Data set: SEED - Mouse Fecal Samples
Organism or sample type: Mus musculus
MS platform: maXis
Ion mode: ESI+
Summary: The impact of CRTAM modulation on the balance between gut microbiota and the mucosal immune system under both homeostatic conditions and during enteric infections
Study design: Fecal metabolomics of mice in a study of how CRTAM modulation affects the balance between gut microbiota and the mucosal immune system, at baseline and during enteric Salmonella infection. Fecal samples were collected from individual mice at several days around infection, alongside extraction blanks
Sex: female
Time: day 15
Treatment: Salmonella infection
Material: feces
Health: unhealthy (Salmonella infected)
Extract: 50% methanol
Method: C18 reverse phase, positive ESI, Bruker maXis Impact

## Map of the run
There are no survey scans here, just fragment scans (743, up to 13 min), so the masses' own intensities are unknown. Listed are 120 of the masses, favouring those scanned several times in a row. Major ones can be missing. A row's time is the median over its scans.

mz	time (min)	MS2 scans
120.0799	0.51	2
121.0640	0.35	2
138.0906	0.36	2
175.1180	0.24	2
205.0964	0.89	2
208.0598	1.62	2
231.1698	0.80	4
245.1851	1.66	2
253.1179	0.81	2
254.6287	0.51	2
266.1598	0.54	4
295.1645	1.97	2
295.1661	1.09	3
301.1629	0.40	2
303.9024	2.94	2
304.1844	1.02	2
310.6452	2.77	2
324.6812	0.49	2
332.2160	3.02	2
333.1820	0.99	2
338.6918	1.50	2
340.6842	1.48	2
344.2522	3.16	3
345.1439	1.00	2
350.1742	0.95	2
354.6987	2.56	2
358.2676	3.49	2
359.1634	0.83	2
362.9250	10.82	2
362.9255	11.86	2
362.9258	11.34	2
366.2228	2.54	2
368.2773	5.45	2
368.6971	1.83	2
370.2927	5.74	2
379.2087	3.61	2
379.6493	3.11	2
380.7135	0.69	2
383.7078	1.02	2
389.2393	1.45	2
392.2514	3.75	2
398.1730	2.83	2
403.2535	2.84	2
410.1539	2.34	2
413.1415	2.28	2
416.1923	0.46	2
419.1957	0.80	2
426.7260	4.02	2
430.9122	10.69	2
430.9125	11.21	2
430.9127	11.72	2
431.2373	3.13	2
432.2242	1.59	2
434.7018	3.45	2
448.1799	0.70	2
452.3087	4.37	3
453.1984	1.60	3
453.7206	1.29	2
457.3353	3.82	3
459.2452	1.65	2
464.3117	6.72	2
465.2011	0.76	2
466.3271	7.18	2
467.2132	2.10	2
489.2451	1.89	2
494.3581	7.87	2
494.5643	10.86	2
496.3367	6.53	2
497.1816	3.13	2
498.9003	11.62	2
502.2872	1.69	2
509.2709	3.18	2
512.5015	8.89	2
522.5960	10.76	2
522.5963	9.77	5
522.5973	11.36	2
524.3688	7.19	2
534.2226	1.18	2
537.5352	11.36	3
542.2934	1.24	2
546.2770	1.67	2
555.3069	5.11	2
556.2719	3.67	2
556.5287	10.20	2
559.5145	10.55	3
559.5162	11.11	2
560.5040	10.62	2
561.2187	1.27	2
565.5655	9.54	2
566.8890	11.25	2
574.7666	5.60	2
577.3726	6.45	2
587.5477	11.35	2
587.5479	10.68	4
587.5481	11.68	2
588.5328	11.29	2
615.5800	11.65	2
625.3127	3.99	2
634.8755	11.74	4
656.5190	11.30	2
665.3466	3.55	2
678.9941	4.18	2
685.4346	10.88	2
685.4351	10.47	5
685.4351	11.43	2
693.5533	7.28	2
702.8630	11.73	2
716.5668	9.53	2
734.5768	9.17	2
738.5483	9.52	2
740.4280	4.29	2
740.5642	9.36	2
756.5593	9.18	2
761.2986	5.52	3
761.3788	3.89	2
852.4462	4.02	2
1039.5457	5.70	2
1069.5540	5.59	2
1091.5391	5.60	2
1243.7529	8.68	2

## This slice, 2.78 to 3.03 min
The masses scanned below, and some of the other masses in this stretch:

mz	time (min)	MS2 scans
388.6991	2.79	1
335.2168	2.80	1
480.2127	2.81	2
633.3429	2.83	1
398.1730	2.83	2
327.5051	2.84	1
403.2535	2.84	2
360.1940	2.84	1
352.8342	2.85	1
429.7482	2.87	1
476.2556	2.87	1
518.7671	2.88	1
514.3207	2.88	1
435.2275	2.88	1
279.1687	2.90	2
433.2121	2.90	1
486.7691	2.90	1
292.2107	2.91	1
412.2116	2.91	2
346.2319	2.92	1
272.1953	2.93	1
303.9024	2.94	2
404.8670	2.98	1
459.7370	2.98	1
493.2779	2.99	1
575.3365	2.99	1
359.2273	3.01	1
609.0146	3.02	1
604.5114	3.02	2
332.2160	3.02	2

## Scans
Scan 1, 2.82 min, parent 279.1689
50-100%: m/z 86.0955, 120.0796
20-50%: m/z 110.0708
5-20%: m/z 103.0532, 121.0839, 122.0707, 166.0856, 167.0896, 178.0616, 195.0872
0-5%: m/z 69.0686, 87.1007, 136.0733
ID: Level 3: C15H22N2O3 | [M+H]+ | H-Leu-Phe-OH or isomer | CC(C)CC(N)C(=O)NC(Cc1ccccc1)C(=O)O. Belongs to Organic acids and derivatives / Carboxylic acids and derivatives.
Peak assignments: 69.0686: C5H9+; 86.0955: C5H12N+; 166.0856: C9H12NO2+

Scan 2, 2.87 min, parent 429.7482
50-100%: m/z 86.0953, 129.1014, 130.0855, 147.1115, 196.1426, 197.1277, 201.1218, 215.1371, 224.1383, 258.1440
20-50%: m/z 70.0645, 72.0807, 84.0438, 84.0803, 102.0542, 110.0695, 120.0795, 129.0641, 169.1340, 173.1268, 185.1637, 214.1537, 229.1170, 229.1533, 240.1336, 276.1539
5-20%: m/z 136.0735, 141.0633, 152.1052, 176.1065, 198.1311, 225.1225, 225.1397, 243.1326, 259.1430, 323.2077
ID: Fragments with one fitting formula: 147.1115 C6H15N2O2+, 102.0542 C4H8NO2+, 86.0953 C5H12N+, 84.0803 C5H10N+, 84.0438 C4H6NO+, 72.0807 C4H10N+, 70.0645 C4H8N+. Often a marker: 86.0953 (leucine or isoleucine immonium), 84.0803 (lysine or pipecolate immonium), 84.0438 (glutamate or glutamine fragment); isomers are possible.

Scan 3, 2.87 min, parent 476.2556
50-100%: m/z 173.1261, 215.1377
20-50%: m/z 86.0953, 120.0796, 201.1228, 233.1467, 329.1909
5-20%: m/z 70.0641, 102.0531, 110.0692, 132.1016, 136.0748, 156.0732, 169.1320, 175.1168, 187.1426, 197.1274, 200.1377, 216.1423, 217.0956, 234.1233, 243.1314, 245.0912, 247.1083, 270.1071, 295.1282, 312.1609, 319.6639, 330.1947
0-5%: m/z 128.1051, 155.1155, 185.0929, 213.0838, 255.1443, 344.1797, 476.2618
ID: Fragments with one fitting formula: 132.1016 C6H14NO2+, 102.0531 C4H8NO2+, 86.0953 C5H12N+, 70.0641 C4H8N+. Often a marker: 86.0953 (leucine or isoleucine immonium); isomers are possible.

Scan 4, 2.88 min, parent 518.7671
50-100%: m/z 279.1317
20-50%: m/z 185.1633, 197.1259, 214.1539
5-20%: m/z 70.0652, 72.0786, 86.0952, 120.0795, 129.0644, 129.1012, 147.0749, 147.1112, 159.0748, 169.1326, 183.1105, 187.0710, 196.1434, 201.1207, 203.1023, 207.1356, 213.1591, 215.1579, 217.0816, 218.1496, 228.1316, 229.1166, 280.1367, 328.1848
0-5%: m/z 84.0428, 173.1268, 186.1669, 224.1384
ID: Fragments with one fitting formula: 159.0748 C6H11N2O3+, 147.1112 C6H15N2O2+, 147.0749 C5H11N2O3+, 129.0644 C5H9N2O2+, 86.0952 C5H12N+, 70.0652 C4H8N+.

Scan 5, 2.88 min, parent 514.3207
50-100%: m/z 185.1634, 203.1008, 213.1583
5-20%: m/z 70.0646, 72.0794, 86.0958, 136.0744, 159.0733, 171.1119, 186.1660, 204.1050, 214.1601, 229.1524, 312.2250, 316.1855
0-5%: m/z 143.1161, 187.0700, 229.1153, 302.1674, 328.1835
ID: Tentative composition C24H44N5O7+.
Peak assignments: 70.0646: C4H8N+; 72.0794: C4H10N+; 86.0958: C5H12N+; 136.0744: C8H10NO+; 143.1161: C7H15N2O+; 171.1119: C8H15N2O2+; 185.1634: C10H21N2O+; 187.0700: C7H11N2O4+; 203.1008: C8H15N2O4+; 213.1583: C11H21N2O2+; 229.1524: C11H21N2O3+; 302.1674: C13H24N3O5+; 312.2250: C16H30N3O3+; 316.1855: C14H26N3O5+; 328.1835: C15H26N3O5+

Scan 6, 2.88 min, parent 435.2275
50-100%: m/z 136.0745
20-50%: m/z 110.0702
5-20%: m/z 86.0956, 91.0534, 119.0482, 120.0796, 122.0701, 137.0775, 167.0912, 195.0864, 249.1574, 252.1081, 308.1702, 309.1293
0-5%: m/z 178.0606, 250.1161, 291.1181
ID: Fragments with one fitting formula: 91.0534 C7H7+, 86.0956 C5H12N+.

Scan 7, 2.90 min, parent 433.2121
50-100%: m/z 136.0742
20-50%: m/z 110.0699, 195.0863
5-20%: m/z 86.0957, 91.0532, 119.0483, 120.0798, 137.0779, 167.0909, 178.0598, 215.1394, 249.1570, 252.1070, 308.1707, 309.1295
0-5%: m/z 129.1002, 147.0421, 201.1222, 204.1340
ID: Fragments with one fitting formula: 110.0699 C5H8N3+, 91.0532 C7H7+, 86.0957 C5H12N+. Often a marker: 110.0699 (histidine immonium); isomers are possible.

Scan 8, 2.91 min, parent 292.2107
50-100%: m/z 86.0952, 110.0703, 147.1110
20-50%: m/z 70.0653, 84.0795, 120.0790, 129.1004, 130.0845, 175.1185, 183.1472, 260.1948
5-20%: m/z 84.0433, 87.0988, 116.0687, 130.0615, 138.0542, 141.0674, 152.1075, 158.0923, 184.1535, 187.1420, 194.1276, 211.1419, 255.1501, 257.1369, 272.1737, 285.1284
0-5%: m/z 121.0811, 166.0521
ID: Fragments with one fitting formula: 116.0687 C5H10NO2+, 86.0952 C5H12N+, 84.0795 C5H10N+, 84.0433 C4H6NO+, 70.0653 C4H8N+. Often a marker: 86.0952 (leucine or isoleucine immonium), 84.0795 (lysine or pipecolate immonium), 70.0653 (proline immonium); isomers are possible.

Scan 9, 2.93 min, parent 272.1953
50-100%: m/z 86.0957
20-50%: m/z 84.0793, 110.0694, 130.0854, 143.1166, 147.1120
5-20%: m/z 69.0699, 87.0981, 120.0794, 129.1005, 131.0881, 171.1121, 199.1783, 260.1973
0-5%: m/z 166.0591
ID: Fragments with one fitting formula: 86.0957 C5H12N+, 84.0793 C5H10N+, 69.0699 C5H9+. Often a marker: 86.0957 (leucine or isoleucine immonium), 84.0793 (lysine or pipecolate immonium); isomers are possible. Candidate ion formulas, none certain: C13H26N3O3+, score 0.42.

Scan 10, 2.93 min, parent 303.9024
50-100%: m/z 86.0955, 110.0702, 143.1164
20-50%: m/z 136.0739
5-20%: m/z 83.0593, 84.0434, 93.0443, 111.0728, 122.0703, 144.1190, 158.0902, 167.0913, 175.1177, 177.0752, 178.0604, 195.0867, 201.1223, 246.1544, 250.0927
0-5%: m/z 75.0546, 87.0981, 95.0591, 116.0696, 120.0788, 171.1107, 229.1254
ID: Fragments with one fitting formula: 86.0955 C5H12N+, 84.0434 C4H6NO+, 83.0593 C4H7N2+. Often a marker: 86.0955 (leucine or isoleucine immonium); isomers are possible.

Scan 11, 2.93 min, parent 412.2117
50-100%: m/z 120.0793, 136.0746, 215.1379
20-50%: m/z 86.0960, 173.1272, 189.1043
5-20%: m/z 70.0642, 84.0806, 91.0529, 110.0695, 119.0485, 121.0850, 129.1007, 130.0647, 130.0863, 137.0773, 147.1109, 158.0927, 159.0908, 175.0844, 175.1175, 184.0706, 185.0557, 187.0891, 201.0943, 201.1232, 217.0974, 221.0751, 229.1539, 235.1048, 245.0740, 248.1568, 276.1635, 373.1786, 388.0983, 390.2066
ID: Fragments with one fitting formula: 147.1109 C6H15N2O2+, 130.0863 C6H12NO2+, 130.0647 C9H8N+, 91.0529 C7H7+, 86.0960 C5H12N+, 84.0806 C5H10N+, 70.0642 C4H8N+. Often a marker: 130.0647 (indole methylene), 70.0642 (proline immonium); isomers are possible.

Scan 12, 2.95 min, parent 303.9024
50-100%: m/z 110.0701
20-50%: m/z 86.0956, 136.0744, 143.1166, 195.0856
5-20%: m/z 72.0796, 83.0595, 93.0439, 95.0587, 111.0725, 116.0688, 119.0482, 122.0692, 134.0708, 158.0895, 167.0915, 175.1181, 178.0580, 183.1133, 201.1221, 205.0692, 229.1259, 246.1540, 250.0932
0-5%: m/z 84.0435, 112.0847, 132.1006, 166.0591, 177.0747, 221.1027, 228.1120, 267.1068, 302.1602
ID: Fragments with one fitting formula: 93.0439 C5H5N2+, 86.0956 C5H12N+, 83.0595 C4H7N2+, 72.0796 C4H10N+. Often a marker: 86.0956 (leucine or isoleucine immonium); isomers are possible.

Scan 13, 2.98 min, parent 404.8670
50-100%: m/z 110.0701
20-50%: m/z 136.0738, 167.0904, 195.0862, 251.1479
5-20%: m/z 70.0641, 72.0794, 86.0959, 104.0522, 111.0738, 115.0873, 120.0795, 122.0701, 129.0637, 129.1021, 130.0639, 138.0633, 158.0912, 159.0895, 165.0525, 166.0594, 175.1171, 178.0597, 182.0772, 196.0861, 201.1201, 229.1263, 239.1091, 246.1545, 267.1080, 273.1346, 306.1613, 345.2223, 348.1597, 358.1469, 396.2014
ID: Fragments with one fitting formula: 130.0639 C9H8N+, 129.1021 C6H13N2O+, 86.0959 C5H12N+, 72.0794 C4H10N+, 70.0641 C4H8N+.

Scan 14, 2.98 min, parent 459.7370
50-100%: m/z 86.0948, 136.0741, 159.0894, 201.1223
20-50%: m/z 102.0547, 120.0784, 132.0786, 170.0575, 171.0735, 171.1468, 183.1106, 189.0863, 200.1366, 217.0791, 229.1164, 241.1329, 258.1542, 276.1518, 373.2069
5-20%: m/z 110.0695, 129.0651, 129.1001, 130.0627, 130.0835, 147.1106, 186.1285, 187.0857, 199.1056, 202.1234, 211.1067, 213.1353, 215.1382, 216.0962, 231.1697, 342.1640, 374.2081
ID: Fragments with one fitting formula: 147.1106 C6H15N2O2+, 102.0547 C4H8NO2+, 86.0948 C5H12N+. Often a marker: 86.0948 (leucine or isoleucine immonium); isomers are possible.

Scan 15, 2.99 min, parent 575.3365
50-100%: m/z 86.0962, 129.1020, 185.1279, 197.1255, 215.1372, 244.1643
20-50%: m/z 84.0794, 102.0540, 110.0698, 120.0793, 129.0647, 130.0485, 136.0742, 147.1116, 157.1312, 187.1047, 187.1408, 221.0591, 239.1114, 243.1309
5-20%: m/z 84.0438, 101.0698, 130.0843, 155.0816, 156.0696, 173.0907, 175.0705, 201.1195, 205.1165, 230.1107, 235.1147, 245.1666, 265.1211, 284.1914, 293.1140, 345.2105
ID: Likely formula C25H46N6O9 ([M+H]+, ion C25H47N6O9+). A better scan would help confirm this.
Peak assignments: 84.0438: C4H6NO+; 84.0794: C5H10N+; 86.0962: C5H12N+; 101.0698: C4H9N2O+; 102.0540: C4H8NO2+; 110.0698: C5H8N3+; 129.0647: C5H9N2O2+; 129.1020: C6H13N2O+; 130.0485: C5H8NO3+; 130.0843: C6H12NO2+; 136.0742: C8H10NO+; 147.1116: C6H15N2O2+; 173.0907: C7H13N2O3+; 185.1279: C9H17N2O2+; 197.1255: C8H15N5O+•; 205.1165: C8H17N2O4+; 215.1372: C10H19N2O3+; 221.0591: C15H9O2+; 244.1643: C11H22N3O3+; 265.1211: C18H17O2+; 284.1914: C9H26N5O5+; 345.2105: C15H29N4O5+
Chance of each structure for C25H46N6O9 [M+H]+: 0.12 CC(C)CC(NC(=O)C(C)N)C(=O)NC(C(=O)NC(CO)C(=O)NC(CO)C(=O)NC(C(=O)O)C(C)C)C(C)C (in silico); 0.88 other

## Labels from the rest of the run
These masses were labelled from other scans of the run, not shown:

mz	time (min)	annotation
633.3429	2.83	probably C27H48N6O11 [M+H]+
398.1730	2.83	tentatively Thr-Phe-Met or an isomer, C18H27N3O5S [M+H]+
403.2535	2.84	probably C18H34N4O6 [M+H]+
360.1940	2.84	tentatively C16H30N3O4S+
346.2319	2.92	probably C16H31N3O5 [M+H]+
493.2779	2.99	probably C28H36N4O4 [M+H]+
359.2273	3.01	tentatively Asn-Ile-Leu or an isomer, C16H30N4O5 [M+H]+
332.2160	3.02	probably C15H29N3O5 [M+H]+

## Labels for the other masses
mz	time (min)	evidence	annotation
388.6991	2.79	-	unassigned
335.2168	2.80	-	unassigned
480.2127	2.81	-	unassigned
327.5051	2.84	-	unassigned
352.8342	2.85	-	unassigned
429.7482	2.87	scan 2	unassigned
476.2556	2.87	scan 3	unassigned
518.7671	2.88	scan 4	unassigned
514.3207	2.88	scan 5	tentatively C24H44N5O7+
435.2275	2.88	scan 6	unassigned
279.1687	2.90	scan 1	tentatively H-Leu-Phe-OH or an isomer, C15H22N2O3 [M+H]+
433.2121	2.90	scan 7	unassigned
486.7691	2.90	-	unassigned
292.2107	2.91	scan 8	unassigned
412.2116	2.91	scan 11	unassigned
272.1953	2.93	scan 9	unassigned
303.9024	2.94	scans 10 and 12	unassigned
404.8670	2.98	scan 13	unassigned
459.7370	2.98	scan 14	unassigned
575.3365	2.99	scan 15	probably C25H46N6O9 [M+H]+
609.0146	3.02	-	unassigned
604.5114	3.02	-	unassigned